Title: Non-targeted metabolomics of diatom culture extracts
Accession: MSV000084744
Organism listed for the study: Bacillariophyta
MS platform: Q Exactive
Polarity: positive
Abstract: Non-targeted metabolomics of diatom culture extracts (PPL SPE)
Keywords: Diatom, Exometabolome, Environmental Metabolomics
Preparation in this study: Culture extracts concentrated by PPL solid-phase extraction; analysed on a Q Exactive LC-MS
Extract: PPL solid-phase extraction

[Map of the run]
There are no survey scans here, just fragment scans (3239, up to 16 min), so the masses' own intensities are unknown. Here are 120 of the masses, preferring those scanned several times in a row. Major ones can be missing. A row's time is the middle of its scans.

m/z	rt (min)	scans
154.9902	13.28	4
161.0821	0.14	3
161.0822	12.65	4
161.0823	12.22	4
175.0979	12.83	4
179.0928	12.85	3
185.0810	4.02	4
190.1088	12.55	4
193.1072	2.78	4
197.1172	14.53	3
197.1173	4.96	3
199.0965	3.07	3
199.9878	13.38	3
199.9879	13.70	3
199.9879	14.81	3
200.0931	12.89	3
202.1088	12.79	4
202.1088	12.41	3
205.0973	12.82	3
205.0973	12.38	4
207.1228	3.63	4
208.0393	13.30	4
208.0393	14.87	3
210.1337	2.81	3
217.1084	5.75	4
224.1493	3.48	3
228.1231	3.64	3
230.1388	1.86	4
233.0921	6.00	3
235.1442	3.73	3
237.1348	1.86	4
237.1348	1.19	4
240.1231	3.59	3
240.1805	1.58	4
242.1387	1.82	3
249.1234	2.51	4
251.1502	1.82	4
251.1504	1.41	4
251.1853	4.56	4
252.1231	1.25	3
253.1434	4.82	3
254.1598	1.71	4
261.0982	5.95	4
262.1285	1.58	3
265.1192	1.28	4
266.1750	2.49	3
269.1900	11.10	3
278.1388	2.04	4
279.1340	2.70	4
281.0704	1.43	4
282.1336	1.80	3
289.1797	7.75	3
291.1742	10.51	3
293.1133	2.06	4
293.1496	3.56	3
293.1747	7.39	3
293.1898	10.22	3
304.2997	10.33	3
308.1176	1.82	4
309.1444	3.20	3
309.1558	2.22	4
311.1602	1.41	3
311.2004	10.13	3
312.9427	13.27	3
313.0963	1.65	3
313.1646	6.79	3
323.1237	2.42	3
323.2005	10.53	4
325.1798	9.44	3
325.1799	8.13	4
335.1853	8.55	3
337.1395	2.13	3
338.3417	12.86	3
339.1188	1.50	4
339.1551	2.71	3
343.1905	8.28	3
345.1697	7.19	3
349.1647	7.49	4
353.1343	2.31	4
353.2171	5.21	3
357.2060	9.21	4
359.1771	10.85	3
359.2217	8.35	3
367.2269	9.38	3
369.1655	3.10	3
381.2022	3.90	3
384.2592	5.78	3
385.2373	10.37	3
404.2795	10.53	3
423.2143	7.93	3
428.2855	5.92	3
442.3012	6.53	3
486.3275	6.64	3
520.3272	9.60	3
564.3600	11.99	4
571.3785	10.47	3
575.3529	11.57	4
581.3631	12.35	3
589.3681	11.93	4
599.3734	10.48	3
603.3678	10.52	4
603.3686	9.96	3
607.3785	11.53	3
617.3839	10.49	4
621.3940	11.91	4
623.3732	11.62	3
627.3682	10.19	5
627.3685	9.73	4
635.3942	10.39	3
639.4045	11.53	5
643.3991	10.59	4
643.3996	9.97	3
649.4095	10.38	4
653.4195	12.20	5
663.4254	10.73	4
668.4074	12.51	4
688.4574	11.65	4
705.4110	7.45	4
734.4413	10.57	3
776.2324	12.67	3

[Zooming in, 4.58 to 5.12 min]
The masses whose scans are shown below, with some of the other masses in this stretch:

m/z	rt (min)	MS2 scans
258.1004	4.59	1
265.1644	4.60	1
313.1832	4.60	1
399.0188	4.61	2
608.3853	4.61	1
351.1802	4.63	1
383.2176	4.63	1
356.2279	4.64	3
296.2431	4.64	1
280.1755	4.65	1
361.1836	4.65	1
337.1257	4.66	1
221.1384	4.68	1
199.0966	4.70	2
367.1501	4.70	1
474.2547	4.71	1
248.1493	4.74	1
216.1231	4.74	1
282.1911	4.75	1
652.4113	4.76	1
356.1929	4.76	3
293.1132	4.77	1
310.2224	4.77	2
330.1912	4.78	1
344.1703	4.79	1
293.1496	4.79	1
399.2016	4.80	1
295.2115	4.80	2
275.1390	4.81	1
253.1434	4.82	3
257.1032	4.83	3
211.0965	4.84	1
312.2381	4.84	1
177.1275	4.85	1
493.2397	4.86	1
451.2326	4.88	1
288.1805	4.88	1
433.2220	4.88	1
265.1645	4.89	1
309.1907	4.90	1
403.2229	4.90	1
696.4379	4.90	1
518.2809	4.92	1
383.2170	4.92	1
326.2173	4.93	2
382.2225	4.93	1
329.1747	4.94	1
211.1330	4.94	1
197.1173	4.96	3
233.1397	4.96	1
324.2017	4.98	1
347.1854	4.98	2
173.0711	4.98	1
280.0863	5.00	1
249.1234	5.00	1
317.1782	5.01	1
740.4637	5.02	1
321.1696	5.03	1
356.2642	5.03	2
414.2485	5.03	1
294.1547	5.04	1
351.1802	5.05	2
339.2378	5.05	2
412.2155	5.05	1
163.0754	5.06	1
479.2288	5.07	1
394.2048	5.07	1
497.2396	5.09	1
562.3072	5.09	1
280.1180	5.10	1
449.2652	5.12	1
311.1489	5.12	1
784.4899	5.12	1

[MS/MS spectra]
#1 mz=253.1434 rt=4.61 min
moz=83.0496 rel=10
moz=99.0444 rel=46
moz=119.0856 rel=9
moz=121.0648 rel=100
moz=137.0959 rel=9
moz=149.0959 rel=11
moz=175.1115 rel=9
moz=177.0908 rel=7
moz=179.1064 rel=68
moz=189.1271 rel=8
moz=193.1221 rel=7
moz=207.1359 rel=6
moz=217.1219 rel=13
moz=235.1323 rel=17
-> Ion C14H21O4+, likely [M+H]+ of C14H20O4; structure open. Estimated probability 0.71.
Assigned peaks:
  m/z 235.1323 C14H19O3+
  m/z 217.1219 C14H17O2+
  m/z 193.1221 C12H17O2+
  m/z 189.1271 C13H17O+
  m/z 179.1064 C11H15O2+
  m/z 177.0908 C11H13O2+
  m/z 175.1115 C12H15O+
  m/z 137.0959 C9H13O+
  m/z 121.0648 C8H9O+
  m/z 119.0856 C9H11+
  m/z 99.0444 C5H7O2+
  m/z 83.0496 C5H7O+

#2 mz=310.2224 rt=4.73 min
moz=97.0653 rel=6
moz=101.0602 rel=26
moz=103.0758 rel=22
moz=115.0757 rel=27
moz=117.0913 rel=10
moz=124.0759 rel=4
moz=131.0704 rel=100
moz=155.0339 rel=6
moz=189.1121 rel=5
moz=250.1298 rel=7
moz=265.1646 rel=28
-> Ion formula C14H32NO6+; adduct and structure open. Estimated probability 0.99.
Assigned peaks:
  m/z 265.1646 C12H25O6+
  m/z 131.0704 C6H11O3+
  m/z 117.0913 C6H13O2+
  m/z 115.0757 C6H11O2+
  m/z 103.0758 C5H11O2+
  m/z 101.0602 C5H9O2+
  m/z 97.0653 C6H9O+

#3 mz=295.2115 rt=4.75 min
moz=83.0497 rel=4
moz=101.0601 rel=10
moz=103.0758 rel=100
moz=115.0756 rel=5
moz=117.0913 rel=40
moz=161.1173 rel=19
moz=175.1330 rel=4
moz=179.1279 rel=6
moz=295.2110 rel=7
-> Ion C14H31O6+, likely [M+H]+ of C14H30O6; structure open. Estimated probability 0.97.
Assigned peaks:
  m/z 295.2110 C14H31O6+ (precursor)
  m/z 179.1279 C8H19O4+
  m/z 175.1330 C9H19O3+
  m/z 161.1173 C8H17O3+
  m/z 117.0913 C6H13O2+
  m/z 115.0756 C6H11O2+
  m/z 103.0758 C5H11O2+
  m/z 101.0601 C5H9O2+
  m/z 83.0497 C5H7O+
Possible structures for C14H30O6 [M+H]+ (probability):
  CC(O)COC(C)COC(C)COC(C)COCCO (in silico), p=14%
  CC(O)COCC(C)OCCOC(C)COCC(C)O, p=3%
  other, p=83%

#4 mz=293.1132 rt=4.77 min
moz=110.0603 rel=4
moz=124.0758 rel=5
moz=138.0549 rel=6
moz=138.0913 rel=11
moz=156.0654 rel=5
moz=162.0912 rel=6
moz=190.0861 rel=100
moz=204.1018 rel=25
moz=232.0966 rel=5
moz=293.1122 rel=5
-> Ion C14H17N2O5+, likely [M+H]+ of C14H16N2O5; structure open. Estimated probability 0.75.
Assigned peaks:
  m/z 293.1122 C14H17N2O5+ (precursor)
  m/z 232.0966 C13H14NO3+
  m/z 204.1018 C12H14NO2+
  m/z 190.0861 C11H12NO2+
  m/z 162.0912 C10H12NO+
  m/z 156.0654 C7H10NO3+
  m/z 138.0913 C8H12NO+
  m/z 138.0549 C7H8NO2+
  m/z 124.0758 C7H10NO+
  m/z 110.0603 C6H8NO+

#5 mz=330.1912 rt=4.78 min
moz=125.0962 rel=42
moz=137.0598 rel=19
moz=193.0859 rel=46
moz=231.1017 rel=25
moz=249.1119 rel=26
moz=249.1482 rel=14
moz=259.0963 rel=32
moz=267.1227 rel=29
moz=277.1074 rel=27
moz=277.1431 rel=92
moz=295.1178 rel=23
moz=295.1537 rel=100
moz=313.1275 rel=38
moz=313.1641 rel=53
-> Ion C16H28NO6+, likely [M+NH4]+ of C16H24O6; structure open. Estimated probability 0.99.
Assigned peaks:
  m/z 313.1641 C16H25O6+
  m/z 295.1537 C16H23O5+
  m/z 277.1431 C16H21O4+
  m/z 267.1227 C14H19O5+
  m/z 249.1482 C15H21O3+
  m/z 249.1119 C14H17O4+
  m/z 231.1017 C14H15O3+
  m/z 137.0598 C8H9O2+
  m/z 125.0962 C8H13O+

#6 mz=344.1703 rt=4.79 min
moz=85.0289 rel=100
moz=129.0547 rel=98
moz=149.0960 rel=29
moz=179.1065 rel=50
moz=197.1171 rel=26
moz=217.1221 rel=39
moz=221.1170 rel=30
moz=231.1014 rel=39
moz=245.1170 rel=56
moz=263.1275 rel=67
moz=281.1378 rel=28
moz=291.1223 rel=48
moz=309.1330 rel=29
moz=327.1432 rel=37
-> Ion C16H26NO7+, likely [M+NH4]+ of C16H22O7; structure open. Estimated probability 0.99.
Assigned peaks:
  m/z 327.1432 C16H23O7+
  m/z 309.1330 C16H21O6+
  m/z 291.1223 C16H19O5+
  m/z 281.1378 C15H21O5+
  m/z 263.1275 C15H19O4+
  m/z 245.1170 C15H17O3+
  m/z 231.1014 C14H15O3+
  m/z 221.1170 C13H17O3+
  m/z 217.1221 C14H17O2+
  m/z 197.1171 C11H17O3+
  m/z 179.1065 C11H15O2+
  m/z 129.0547 C6H9O3+
  m/z 85.0289 C4H5O2+

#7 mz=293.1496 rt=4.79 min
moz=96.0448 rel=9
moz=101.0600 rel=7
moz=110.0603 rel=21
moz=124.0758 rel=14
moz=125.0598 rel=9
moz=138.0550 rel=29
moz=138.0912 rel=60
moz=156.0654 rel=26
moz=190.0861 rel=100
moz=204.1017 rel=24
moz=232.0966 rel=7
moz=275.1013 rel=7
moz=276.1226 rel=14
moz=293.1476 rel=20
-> Ion formula C15H21N2O4+; adduct and structure open. Estimated probability 0.99.
Assigned peaks:
  m/z 293.1476 C15H21N2O4+ (precursor)
  m/z 276.1226 C15H18NO4+
  m/z 232.0966 C13H14NO3+
  m/z 204.1017 C12H14NO2+
  m/z 190.0861 C11H12NO2+
  m/z 156.0654 C7H10NO3+
  m/z 138.0912 C8H12NO+
  m/z 138.0550 C7H8NO2+
  m/z 125.0598 C7H9O2+
  m/z 124.0758 C7H10NO+
  m/z 110.0603 C6H8NO+
  m/z 101.0600 C5H9O2+
  m/z 96.0448 C5H6NO+

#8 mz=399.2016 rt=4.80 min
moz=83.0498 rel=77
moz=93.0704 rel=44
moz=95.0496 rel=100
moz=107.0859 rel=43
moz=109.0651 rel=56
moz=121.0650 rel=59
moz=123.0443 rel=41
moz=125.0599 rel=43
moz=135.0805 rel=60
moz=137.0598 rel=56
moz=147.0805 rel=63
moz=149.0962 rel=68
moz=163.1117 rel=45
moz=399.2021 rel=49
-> Tentative composition C20H31O8+. Estimated probability 0.54.
Assigned peaks:
  m/z 399.2021 C20H31O8+ (precursor)
  m/z 163.1117 C11H15O+
  m/z 147.0805 C10H11O+
  m/z 137.0598 C8H9O2+
  m/z 125.0599 C7H9O2+
  m/z 123.0443 C7H7O2+
  m/z 121.0650 C8H9O+
  m/z 109.0651 C7H9O+
  m/z 107.0859 C8H11+
  m/z 95.0496 C6H7O+
  m/z 93.0704 C7H9+
  m/z 83.0498 C5H7O+

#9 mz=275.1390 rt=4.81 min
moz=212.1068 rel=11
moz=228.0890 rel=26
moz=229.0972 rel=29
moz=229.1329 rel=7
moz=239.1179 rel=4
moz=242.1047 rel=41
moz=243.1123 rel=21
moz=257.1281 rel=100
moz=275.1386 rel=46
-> Ion C15H19N2O3+, likely [M+H]+ of C15H18N2O3; structure open. Estimated probability 0.93.
Assigned peaks:
  m/z 275.1386 C15H19N2O3+ (precursor)
  m/z 257.1281 C15H17N2O2+
  m/z 243.1123 C14H15N2O2+
  m/z 242.1047 C14H14N2O2+•
  m/z 239.1179 C15H15N2O+
  m/z 229.1329 C14H17N2O+
  m/z 229.0972 C13H13N2O2+
  m/z 228.0890 C13H12N2O2+•
  m/z 212.1068 C14H14NO+

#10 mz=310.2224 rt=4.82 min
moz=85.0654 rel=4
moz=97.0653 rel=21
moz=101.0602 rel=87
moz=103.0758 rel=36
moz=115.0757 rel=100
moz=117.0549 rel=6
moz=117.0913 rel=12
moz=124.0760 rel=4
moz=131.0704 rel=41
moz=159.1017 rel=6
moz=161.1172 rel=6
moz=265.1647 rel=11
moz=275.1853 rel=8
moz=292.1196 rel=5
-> Ion formula C14H32NO6+; adduct and structure open. Estimated probability 0.99.
Assigned peaks:
  m/z 275.1853 C14H27O5+
  m/z 265.1647 C12H25O6+
  m/z 161.1172 C8H17O3+
  m/z 159.1017 C8H15O3+
  m/z 131.0704 C6H11O3+
  m/z 117.0913 C6H13O2+
  m/z 117.0549 C5H9O3+
  m/z 115.0757 C6H11O2+
  m/z 103.0758 C5H11O2+
  m/z 101.0602 C5H9O2+
  m/z 97.0653 C6H9O+
  m/z 85.0654 C5H9O+

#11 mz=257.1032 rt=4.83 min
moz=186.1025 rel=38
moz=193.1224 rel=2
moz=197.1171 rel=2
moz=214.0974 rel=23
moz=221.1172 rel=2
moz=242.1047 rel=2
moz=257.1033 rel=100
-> Tentatively Lumiflavin, Cc1cc2nc3c(O)nc(=O)nc-3n(C)c2cc1C or a related isomer (C13H12N4O2, [M+H]+). Estimated probability 0.52.
Assigned peaks:
  m/z 257.1033 C13H13N4O2+ (precursor)
  m/z 214.0974 C12H12N3O+
  m/z 186.1025 C11H12N3+
Possible structures for C13H12N4O2 [M+H]+ (probability):
  Lumiflavin, Cc1cc2nc3c(O)nc(=O)nc-3n(C)c2cc1C, p=34%
  other, p=66%

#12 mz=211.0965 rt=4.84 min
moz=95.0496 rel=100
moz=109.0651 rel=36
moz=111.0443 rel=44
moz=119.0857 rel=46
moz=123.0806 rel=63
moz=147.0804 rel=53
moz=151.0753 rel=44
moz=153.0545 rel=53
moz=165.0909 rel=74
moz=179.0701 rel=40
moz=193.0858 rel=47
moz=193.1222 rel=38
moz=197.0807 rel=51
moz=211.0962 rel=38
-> Ion formula C11H15O4+; adduct and structure open. Estimated probability 1.00.
Assigned peaks:
  m/z 211.0962 C11H15O4+ (precursor)
  m/z 197.0807 C10H13O4+
  m/z 193.0858 C11H13O3+
  m/z 179.0701 C10H11O3+
  m/z 165.0909 C10H13O2+
  m/z 153.0545 C8H9O3+
  m/z 151.0753 C9H11O2+
  m/z 147.0804 C10H11O+
  m/z 119.0857 C9H11+
  m/z 111.0443 C6H7O2+
  m/z 109.0651 C7H9O+
  m/z 95.0496 C6H7O+

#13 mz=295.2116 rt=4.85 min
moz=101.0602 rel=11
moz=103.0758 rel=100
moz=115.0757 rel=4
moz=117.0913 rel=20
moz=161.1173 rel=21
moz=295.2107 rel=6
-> Ion C14H31O6+, likely [M+H]+ of C14H30O6; structure open. Estimated probability 0.99. Class: Organooxygen compounds.
Assigned peaks:
  m/z 295.2107 C14H31O6+ (precursor)
  m/z 161.1173 C8H17O3+
  m/z 117.0913 C6H13O2+
  m/z 115.0757 C6H11O2+
  m/z 103.0758 C5H11O2+
  m/z 101.0602 C5H9O2+
Possible structures for C14H30O6 [M+H]+ (probability):
  CC(O)COC(C)COC(C)COC(C)COCCO (in silico), p=14%
  CC(O)COCC(C)OCCOC(C)COCC(C)O, p=3%
  other, p=83%

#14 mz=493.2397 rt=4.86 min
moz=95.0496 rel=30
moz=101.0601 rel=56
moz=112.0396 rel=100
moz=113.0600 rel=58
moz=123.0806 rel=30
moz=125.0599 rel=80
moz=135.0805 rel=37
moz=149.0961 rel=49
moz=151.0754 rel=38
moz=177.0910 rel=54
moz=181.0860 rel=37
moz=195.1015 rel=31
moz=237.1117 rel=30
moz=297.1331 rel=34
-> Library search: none. Formula candidates: C21H37N2O11+, score 0.45. Low-mass fragments fit 151.0754 C9H11O2+, 125.0599 C7H9O2+, 113.0600 C6H9O2+, 112.0396 C5H6NO2+, 101.0601 C5H9O2+, 95.0496 C6H7O+.

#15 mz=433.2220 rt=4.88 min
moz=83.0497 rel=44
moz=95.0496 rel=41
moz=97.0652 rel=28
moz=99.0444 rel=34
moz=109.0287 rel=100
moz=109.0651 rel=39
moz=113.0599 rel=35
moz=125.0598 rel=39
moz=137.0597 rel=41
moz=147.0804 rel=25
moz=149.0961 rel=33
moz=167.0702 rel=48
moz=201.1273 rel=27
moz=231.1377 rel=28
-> Ion C24H33O7+, likely [M+H]+ of C24H32O7; structure open. Estimated probability 0.86.
Assigned peaks:
  m/z 231.1377 C15H19O2+
  m/z 201.1273 C14H17O+
  m/z 167.0702 C9H11O3+
  m/z 147.0804 C10H11O+
  m/z 137.0597 C8H9O2+
  m/z 125.0598 C7H9O2+
  m/z 113.0599 C6H9O2+
  m/z 109.0651 C7H9O+
  m/z 109.0287 C6H5O2+
  m/z 99.0444 C5H7O2+
  m/z 97.0652 C6H9O+
  m/z 95.0496 C6H7O+
  m/z 83.0497 C5H7O+

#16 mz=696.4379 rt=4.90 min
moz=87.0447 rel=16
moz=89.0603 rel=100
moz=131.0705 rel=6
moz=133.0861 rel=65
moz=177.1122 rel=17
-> Likely HO-PEG15-OH, OCCOCCOCCOCCOCCOCCOCCOCCOCCOCCOCCOCCOCCOCCOCCO (C30H62O16, [M+NH4]+). Estimated probability 0.89. Class: Organooxygen compounds.
Assigned peaks:
  m/z 177.1122 C8H17O4+ (*CCOCCOCCOCCO)
  m/z 131.0705 C6H11O3+
  m/z 89.0603 C4H9O2+ (*CCOCCO)
  m/z 87.0447 C4H7O2+
Possible structures for C30H62O16 [M+NH4]+ (probability):
  HO-PEG15-OH, OCCOCCOCCOCCOCCOCCOCCOCCOCCOCCOCCOCCOCCOCCOCCO, p=89%
  other, p=11%

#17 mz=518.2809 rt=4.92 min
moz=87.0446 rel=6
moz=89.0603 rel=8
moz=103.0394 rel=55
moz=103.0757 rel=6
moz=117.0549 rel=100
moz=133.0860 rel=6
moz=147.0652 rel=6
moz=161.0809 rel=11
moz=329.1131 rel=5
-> Tentatively COC(=O)COCCOCCOCCOCCOCCOCCOCCOCCOCC(=O)O (C21H40O13, [M+NH4]+). Estimated probability 0.67. Class: Carboxylic acids and derivatives.
Assigned peaks:
  m/z 161.0809 C7H13O4+
  m/z 147.0652 C6H11O4+
  m/z 117.0549 C5H9O3+
  m/z 103.0757 C5H11O2+
  m/z 103.0394 C4H7O3+
  m/z 89.0603 C4H9O2+
  m/z 87.0446 C4H7O2+
Possible structures for C21H40O13 [M+NH4]+ (probability):
  COC(=O)COCCOCCOCCOCCOCCOCCOCCOCCOCC(=O)O, p=67%
  other, p=33%

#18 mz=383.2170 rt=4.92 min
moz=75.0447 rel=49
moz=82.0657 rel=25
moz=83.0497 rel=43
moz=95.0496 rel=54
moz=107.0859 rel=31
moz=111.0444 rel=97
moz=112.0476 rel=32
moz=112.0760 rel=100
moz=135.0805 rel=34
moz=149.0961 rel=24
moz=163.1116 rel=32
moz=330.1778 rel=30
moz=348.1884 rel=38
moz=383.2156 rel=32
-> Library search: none. Formula candidates: C19H31N2O6+, score 0.09. Low-mass fragments fit 163.1116 C11H15O+, 112.0760 C6H10NO+, 111.0444 C6H7O2+, 107.0859 C8H11+, 95.0496 C6H7O+.

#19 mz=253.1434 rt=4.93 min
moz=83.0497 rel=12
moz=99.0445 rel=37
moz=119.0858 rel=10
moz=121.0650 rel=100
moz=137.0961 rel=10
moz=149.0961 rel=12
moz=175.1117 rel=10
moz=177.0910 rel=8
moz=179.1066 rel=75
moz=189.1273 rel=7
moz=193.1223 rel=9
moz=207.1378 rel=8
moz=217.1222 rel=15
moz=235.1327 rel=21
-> Ion C14H21O4+, likely [M+H]+ of C14H20O4; structure open. Estimated probability 0.72.
Assigned peaks:
  m/z 235.1327 C14H19O3+
  m/z 217.1222 C14H17O2+
  m/z 207.1378 C13H19O2+
  m/z 193.1223 C12H17O2+
  m/z 189.1273 C13H17O+
  m/z 179.1066 C11H15O2+
  m/z 177.0910 C11H13O2+
  m/z 175.1117 C12H15O+
  m/z 137.0961 C9H13O+
  m/z 121.0650 C8H9O+
  m/z 119.0858 C9H11+
  m/z 99.0445 C5H7O2+
  m/z 83.0497 C5H7O+

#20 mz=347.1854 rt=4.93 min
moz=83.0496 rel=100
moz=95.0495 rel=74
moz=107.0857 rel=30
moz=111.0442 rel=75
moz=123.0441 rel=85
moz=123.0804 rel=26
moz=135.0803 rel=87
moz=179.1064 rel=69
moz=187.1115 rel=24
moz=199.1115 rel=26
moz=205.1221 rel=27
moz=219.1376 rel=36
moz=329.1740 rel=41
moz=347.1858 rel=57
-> Ion formula C20H27O5+; adduct and structure open. Estimated probability 1.00.
Assigned peaks:
  m/z 347.1858 C20H27O5+ (precursor)
  m/z 329.1740 C20H25O4+
  m/z 219.1376 C14H19O2+
  m/z 205.1221 C13H17O2+
  m/z 199.1115 C14H15O+
  m/z 187.1115 C13H15O+
  m/z 179.1064 C11H15O2+
  m/z 123.0441 C7H7O2+
  m/z 111.0442 C6H7O2+
  m/z 107.0857 C8H11+
  m/z 95.0495 C6H7O+
  m/z 83.0496 C5H7O+

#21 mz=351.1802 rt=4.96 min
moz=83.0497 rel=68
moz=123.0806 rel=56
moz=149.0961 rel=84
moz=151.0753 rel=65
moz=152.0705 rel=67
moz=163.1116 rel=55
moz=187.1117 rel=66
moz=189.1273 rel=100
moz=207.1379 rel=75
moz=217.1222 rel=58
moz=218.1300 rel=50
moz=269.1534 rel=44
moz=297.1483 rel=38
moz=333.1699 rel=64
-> Ion C19H27O6+, likely [M+H]+ of C19H26O6; structure open. Estimated probability 0.92.
Assigned peaks:
  m/z 333.1699 C19H25O5+
  m/z 297.1483 C19H21O3+
  m/z 269.1534 C18H21O2+
  m/z 218.1300 C14H18O2+•
  m/z 217.1222 C14H17O2+
  m/z 207.1379 C13H19O2+
  m/z 189.1273 C13H17O+
  m/z 187.1117 C13H15O+
  m/z 163.1116 C11H15O+
  m/z 151.0753 C9H11O2+
  m/z 83.0497 C5H7O+

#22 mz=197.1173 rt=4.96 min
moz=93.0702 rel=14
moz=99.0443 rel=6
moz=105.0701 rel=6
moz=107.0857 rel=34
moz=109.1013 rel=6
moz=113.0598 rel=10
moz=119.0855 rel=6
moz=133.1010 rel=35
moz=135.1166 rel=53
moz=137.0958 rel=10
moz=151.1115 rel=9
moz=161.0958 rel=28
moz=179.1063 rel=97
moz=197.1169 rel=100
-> C11H16O3, seen as [M+H]+. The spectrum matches Loliolide, CC1(C)CC(O)CC2(C)OC(=O)C=C12 (MSI level 2).
Assigned peaks:
  m/z 197.1169 C11H17O3+ (precursor)
  m/z 179.1063 C11H15O2+
  m/z 161.0958 C11H13O+
  m/z 151.1115 C10H15O+
  m/z 137.0958 C9H13O+
  m/z 135.1166 C10H15+
  m/z 119.0855 C9H11+
  m/z 113.0598 C6H9O2+
  m/z 109.1013 C8H13+
  m/z 107.0857 C8H11+
  m/z 105.0701 C8H9+
  m/z 99.0443 C5H7O2+
  m/z 93.0702 C7H9+

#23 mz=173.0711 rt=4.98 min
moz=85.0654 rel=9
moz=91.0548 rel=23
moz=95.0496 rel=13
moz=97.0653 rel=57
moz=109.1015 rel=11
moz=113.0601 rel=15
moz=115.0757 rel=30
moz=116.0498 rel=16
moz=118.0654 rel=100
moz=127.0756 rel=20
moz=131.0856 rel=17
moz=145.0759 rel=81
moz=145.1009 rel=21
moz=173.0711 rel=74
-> Tentative composition C10H9N2O+. Estimated probability 0.82.
Assigned peaks:
  m/z 173.0711 C10H9N2O+ (precursor)
  m/z 145.0759 C9H9N2+
  m/z 118.0654 C8H8N+
  m/z 116.0498 C8H6N+
  m/z 95.0496 C6H7O+
  m/z 91.0548 C7H7+

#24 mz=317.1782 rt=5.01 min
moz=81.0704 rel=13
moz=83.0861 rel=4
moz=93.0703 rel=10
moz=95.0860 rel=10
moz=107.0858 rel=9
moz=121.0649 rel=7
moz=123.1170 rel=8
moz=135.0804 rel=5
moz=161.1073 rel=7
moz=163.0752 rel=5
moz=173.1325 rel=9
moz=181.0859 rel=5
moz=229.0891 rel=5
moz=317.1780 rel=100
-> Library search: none. No confident formula. Low-mass fragments fit 173.1325 C13H17+, 161.1073 C10H13N2+, 123.1170 C9H15+, 107.0858 C8H11+, 95.0860 C7H11+, 93.0703 C7H9+.

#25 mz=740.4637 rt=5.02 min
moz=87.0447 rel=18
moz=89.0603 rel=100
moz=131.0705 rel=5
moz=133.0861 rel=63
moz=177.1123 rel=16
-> Likely HO-PEG16-OH, OCCOCCOCCOCCOCCOCCOCCOCCOCCOCCOCCOCCOCCOCCOCCOCCO (C32H66O17, [M+NH4]+). Estimated probability 0.84. Class: Organooxygen compounds.
Assigned peaks:
  m/z 177.1123 C8H17O4+ (*CCOCCOCCOCCO)
  m/z 131.0705 C6H11O3+
  m/z 89.0603 C4H9O2+ (*CCOCCO)
  m/z 87.0447 C4H7O2+
Possible structures for C32H66O17 [M+NH4]+ (probability):
  HO-PEG16-OH, OCCOCCOCCOCCOCCOCCOCCOCCOCCOCCOCCOCCOCCOCCOCCOCCO, p=84%
  other, p=16%

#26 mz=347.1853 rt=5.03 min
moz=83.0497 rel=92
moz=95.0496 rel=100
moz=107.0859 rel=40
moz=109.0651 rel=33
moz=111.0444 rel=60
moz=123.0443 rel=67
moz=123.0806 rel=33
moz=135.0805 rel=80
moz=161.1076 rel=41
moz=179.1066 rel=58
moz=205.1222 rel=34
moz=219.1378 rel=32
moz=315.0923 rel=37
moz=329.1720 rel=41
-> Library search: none. No confident formula. Low-mass fragments fit 161.1076 C10H13N2+, 123.0443 C7H7O2+, 111.0444 C6H7O2+, 109.0651 C7H9O+, 107.0859 C8H11+, 95.0496 C6H7O+.

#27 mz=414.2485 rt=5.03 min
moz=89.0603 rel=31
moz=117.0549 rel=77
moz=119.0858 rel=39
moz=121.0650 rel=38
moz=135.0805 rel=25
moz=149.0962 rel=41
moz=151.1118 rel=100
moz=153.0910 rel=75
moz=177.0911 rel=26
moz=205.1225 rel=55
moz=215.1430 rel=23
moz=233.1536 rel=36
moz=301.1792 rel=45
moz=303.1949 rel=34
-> Ion C21H36NO7+, likely [M+NH4]+ of C21H32O7; structure open. Estimated probability 0.98.
Assigned peaks:
  m/z 303.1949 C19H27O3+
  m/z 301.1792 C19H25O3+
  m/z 233.1536 C15H21O2+
  m/z 215.1430 C15H19O+
  m/z 205.1225 C13H17O2+
  m/z 177.0911 C11H13O2+
  m/z 153.0910 C9H13O2+
  m/z 151.1118 C10H15O+
  m/z 121.0650 C8H9O+
  m/z 119.0858 C9H11+
  m/z 117.0549 C5H9O3+
  m/z 89.0603 C4H9O2+

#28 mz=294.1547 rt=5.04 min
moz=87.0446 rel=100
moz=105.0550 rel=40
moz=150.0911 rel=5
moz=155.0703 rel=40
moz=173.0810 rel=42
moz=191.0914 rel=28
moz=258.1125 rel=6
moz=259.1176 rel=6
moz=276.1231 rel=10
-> Tentatively 3R-[3R-(3R-Hydroxybutyryloxy)-butyryloxy)buteric acid, CC(O)CC(=O)OC(C)CC(=O)OC(C)CC(=O)O (C12H20O7, [M+NH4]+). Estimated probability 0.70.
Assigned peaks:
  m/z 259.1176 C12H19O6+
  m/z 191.0914 C8H15O5+
  m/z 173.0810 C8H13O4+
  m/z 155.0703 C8H11O3+
  m/z 150.0911 C9H12NO+
  m/z 105.0550 C4H9O3+
  m/z 87.0446 C4H7O2+
Possible structures for C12H20O7 [M+NH4]+ (probability):
  3R-[3R-(3R-Hydroxybutyryloxy)-butyryloxy)buteric acid, CC(O)CC(=O)OC(C)CC(=O)OC(C)CC(=O)O, p=70%
  other, p=30%

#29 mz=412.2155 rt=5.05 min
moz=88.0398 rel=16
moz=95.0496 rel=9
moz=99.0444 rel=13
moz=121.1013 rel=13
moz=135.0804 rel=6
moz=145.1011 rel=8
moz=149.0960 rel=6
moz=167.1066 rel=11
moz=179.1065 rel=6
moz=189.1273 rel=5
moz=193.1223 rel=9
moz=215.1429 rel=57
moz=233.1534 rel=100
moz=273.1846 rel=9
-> Ion C21H34NO5S+, likely [M+H]+ of C21H33NO5S; structure open. Estimated probability 0.86.
Assigned peaks:
  m/z 273.1846 C18H25O2+
  m/z 233.1534 C15H21O2+
  m/z 215.1429 C15H19O+
  m/z 193.1223 C12H17O2+
  m/z 189.1273 C13H17O+
  m/z 179.1065 C11H15O2+
  m/z 167.1066 C10H15O2+
  m/z 99.0444 C5H7O2+
  m/z 95.0496 C6H7O+
  m/z 88.0398 C3H6NO2+

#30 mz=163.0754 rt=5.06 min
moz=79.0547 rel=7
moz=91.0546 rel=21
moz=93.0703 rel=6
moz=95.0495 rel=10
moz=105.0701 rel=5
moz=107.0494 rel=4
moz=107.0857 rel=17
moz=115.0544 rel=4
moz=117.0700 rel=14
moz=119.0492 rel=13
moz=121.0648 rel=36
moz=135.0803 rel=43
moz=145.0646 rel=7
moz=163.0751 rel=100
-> Ion formula C10H11O2+; adduct and structure open. Estimated probability 1.00.
Assigned peaks:
  m/z 163.0751 C10H11O2+ (precursor)
  m/z 145.0646 C10H9O+
  m/z 121.0648 C8H9O+
  m/z 119.0492 C8H7O+
  m/z 117.0700 C9H9+
  m/z 115.0544 C9H7+
  m/z 107.0857 C8H11+
  m/z 107.0494 C7H7O+
  m/z 105.0701 C8H9+
  m/z 95.0495 C6H7O+
  m/z 93.0703 C7H9+
  m/z 91.0546 C7H7+
  m/z 79.0547 C6H7+

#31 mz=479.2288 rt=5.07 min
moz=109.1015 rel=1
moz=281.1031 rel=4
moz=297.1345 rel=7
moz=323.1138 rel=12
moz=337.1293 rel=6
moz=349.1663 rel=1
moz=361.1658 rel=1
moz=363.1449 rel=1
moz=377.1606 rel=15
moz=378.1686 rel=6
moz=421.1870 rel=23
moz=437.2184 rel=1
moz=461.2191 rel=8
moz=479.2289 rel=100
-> Ion C26H31N4O5+, likely [M+H]+ of C26H30N4O5; structure open. Estimated probability 0.99.
Assigned peaks:
  m/z 479.2289 C26H31N4O5+ (precursor)
  m/z 461.2191 C26H29N4O4+
  m/z 437.2184 C24H29N4O4+
  m/z 421.1870 C23H25N4O4+
  m/z 378.1686 C21H22N4O3+•
  m/z 377.1606 C21H21N4O3+
  m/z 363.1449 C20H19N4O3+
  m/z 361.1658 C21H21N4O2+
  m/z 349.1663 C20H21N4O2+
  m/z 337.1293 C18H17N4O3+
  m/z 323.1138 C17H15N4O3+
  m/z 297.1345 C16H17N4O2+
  m/z 281.1031 C15H13N4O2+
  m/z 109.1015 C8H13+

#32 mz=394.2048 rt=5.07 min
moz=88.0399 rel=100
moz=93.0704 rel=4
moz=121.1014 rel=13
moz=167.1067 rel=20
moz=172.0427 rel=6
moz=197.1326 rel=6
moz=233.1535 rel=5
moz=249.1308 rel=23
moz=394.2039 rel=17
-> Comes out with scan 29, and together they fit one molecule, C21H33NO5S, as [M+H]+ there and [M+H-H2O]+ here. So this ion is probably C21H32NO4S+.
Assigned peaks:
  m/z 394.2039 C21H32NO4S+ (precursor)
  m/z 249.1308 C15H21OS+
  m/z 233.1535 C15H21O2+
  m/z 197.1326 C15H17+
  m/z 172.0427 C7H10NO2S+
  m/z 167.1067 C10H15O2+
  m/z 93.0704 C7H9+
  m/z 88.0399 C3H6NO2+

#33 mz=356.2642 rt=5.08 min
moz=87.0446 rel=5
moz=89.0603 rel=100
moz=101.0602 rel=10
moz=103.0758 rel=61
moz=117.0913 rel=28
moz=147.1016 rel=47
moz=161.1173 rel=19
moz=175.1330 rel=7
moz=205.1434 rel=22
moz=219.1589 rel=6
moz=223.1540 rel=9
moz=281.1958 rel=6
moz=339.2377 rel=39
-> Ion C16H38NO7+, likely [M+NH4]+ of C16H34O7; structure open. Estimated probability 0.98.
Assigned peaks:
  m/z 339.2377 C16H35O7+
  m/z 281.1958 C13H29O6+
  m/z 223.1540 C10H23O5+
  m/z 175.1330 C9H19O3+
  m/z 161.1173 C8H17O3+
  m/z 147.1016 C7H15O3+
  m/z 117.0913 C6H13O2+
  m/z 103.0758 C5H11O2+
  m/z 101.0602 C5H9O2+
  m/z 89.0603 C4H9O2+
  m/z 87.0446 C4H7O2+
Possible structures for C16H34O7 [M+NH4]+ (probability):
  OCCCOCCCOCCCOCCCOCCOCCO (in silico), p=7%
  CC(O)COC(C)COC(C)COC(C)COCCOCCO, p=4%
  other, p=89%

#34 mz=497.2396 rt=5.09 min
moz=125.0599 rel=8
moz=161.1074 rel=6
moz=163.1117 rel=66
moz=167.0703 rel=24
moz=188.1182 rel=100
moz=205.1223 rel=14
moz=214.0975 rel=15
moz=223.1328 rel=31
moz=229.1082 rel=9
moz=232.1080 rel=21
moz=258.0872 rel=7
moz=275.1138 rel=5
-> Tentative composition C26H33N4O6+. Estimated probability 0.51.
Assigned peaks:
  m/z 275.1138 C13H15N4O3+
  m/z 258.0872 C13H12N3O3+
  m/z 232.1080 C12H14N3O2+
  m/z 229.1082 C12H13N4O+
  m/z 223.1328 C13H19O3+
  m/z 214.0975 C12H12N3O+
  m/z 205.1223 C13H17O2+
  m/z 188.1182 C11H14N3+
  m/z 167.0703 C9H11O3+
  m/z 163.1117 C11H15O+
  m/z 161.1074 C10H13N2+
  m/z 125.0599 C7H9O2+

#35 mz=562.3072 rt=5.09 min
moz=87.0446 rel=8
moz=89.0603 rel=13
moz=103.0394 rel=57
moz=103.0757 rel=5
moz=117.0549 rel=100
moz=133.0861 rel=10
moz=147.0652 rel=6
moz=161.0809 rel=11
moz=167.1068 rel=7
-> Tentatively COC(=O)COCCOCCOCCOCCOCCOCCOCCOCCOCCOCC(=O)O (C23H44O14, [M+NH4]+). Estimated probability 0.62.
Assigned peaks:
  m/z 167.1068 C10H15O2+
  m/z 161.0809 C7H13O4+
  m/z 147.0652 C6H11O4+
  m/z 117.0549 C5H9O3+
  m/z 103.0757 C5H11O2+
  m/z 103.0394 C4H7O3+
  m/z 89.0603 C4H9O2+
  m/z 87.0446 C4H7O2+
Possible structures for C23H44O14 [M+NH4]+ (probability):
  COC(=O)COCCOCCOCCOCCOCCOCCOCCOCCOCCOCC(=O)O, p=62%
  other, p=38%

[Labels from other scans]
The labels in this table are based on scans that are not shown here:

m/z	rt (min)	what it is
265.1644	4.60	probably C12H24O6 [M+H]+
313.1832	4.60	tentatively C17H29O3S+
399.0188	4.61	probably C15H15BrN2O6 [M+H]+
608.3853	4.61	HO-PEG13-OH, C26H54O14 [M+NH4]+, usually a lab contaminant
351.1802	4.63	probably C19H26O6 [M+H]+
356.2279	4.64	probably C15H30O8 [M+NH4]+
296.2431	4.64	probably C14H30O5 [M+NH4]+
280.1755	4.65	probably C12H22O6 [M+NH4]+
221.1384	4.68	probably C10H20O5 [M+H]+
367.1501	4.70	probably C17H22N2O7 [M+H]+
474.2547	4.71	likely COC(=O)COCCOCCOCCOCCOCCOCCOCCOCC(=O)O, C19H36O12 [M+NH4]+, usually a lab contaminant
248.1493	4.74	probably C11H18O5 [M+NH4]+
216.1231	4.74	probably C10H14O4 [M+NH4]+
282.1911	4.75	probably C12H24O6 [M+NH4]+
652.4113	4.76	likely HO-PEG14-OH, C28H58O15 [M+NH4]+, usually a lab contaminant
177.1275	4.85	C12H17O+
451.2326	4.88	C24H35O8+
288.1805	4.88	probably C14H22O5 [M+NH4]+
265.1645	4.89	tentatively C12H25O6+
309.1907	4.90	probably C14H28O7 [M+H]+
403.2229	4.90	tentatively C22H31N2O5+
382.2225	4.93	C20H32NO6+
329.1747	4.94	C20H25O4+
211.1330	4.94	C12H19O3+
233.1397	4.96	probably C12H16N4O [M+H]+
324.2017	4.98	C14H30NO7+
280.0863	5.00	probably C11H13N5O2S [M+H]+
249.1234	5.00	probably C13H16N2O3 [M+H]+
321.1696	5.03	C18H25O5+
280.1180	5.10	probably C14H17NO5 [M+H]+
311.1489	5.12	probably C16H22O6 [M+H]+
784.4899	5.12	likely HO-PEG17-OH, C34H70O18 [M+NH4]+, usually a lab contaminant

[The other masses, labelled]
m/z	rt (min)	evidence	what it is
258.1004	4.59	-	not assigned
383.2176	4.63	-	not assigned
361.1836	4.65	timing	probably [M+Na]+ of the molecule that gives 356.2279 (C15H30O8)
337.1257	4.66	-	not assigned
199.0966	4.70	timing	probably [M+H]+ of the molecule that gives 216.1231 (C10H14O4)
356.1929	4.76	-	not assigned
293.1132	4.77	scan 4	probably C14H16N2O5 [M+H]+
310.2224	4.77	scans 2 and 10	C14H32NO6+
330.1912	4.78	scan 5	probably C16H24O6 [M+NH4]+
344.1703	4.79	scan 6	probably C16H22O7 [M+NH4]+
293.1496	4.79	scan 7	C15H21N2O4+
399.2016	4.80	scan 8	tentatively C20H31O8+
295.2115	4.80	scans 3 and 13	probably C14H30O6 [M+H]+
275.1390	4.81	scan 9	probably C15H18N2O3 [M+H]+
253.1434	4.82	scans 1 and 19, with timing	probably [M+H-H2O]+ of the molecule that gives 288.1805 (C14H22O5)
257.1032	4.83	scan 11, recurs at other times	tentatively Lumiflavin or an isomer, C13H12N4O2 [M+H]+ (perhaps background, or a peak's tail)
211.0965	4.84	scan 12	C11H15O4+
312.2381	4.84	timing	probably [M+NH4]+ of the molecule that gives 295.2115 (C14H30O6)
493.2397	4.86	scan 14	not assigned
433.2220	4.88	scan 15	probably C24H32O7 [M+H]+
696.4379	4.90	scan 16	likely HO-PEG15-OH, C30H62O16 [M+NH4]+, usually a lab contaminant
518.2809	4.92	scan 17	tentatively COC(=O)COCCOCCOCCOCCOCCOCCOCCOCCOCC(=O)O, C21H40O13 [M+NH4]+, usually a lab contaminant
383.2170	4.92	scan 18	not assigned
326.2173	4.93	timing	probably [M+NH4]+ of the molecule that gives 309.1907 (C14H28O7)
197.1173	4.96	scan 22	putatively Loliolide, C11H16O3 [M+H]+
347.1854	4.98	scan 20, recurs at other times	C20H27O5+ (perhaps background, or a peak's tail)
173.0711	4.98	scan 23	tentatively C10H9N2O+
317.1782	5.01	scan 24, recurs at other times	not assigned (perhaps background, or a peak's tail)
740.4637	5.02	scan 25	likely HO-PEG16-OH, C32H66O17 [M+NH4]+, usually a lab contaminant
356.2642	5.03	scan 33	probably C16H34O7 [M+NH4]+
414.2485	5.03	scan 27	probably C21H32O7 [M+NH4]+
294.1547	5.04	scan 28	tentatively 3R-[3R-(3R-Hydroxybutyryloxy)-butyryloxy)buteric acid, C12H20O7 [M+NH4]+
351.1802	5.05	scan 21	probably C19H26O6 [M+H]+
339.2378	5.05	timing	probably [M+H]+ of the molecule that gives 356.2642 (C16H34O7)
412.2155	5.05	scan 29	probably C21H33NO5S [M+H]+
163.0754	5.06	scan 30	C10H11O2+
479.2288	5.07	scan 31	probably C26H30N4O5 [M+H]+
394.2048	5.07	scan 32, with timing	probably [M+H-H2O]+ of the molecule that gives 412.2155 (C21H33NO5S)
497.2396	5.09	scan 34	tentatively C26H33N4O6+
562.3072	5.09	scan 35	tentatively COC(=O)COCCOCCOCCOCCOCCOCCOCCOCCOCCOCC(=O)O, C23H44O14 [M+NH4]+, usually a lab contaminant
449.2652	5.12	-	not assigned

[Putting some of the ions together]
- At 4.64 min, 2 masses probably come from one molecule, C15H30O8: 356.2279 [M+NH4]+ and 361.1836 [M+Na]+.
- At 4.74 min, 2 masses probably come from one molecule, C10H14O4: 216.1231 [M+NH4]+ and 199.0966 [M+H]+.
- At 4.80 min, 2 masses probably come from one molecule, C14H30O6: 295.2115 [M+H]+ and 312.2381 [M+NH4]+.
- At 4.88 min, 2 masses probably come from one molecule, C14H22O5: 288.1805 [M+NH4]+ and 253.1434 [M+H-H2O]+.
- At 4.90 min, 2 masses probably come from one molecule, C14H28O7: 309.1907 [M+H]+ and 326.2173 [M+NH4]+.
- At 5.03 min, 2 masses probably come from one molecule, C16H34O7: 356.2642 [M+NH4]+ and 339.2378 [M+H]+.
- At 5.05 min, 2 masses probably come from one molecule, C21H33NO5S: 412.2155 [M+H]+ and 394.2048 [M+H-H2O]+.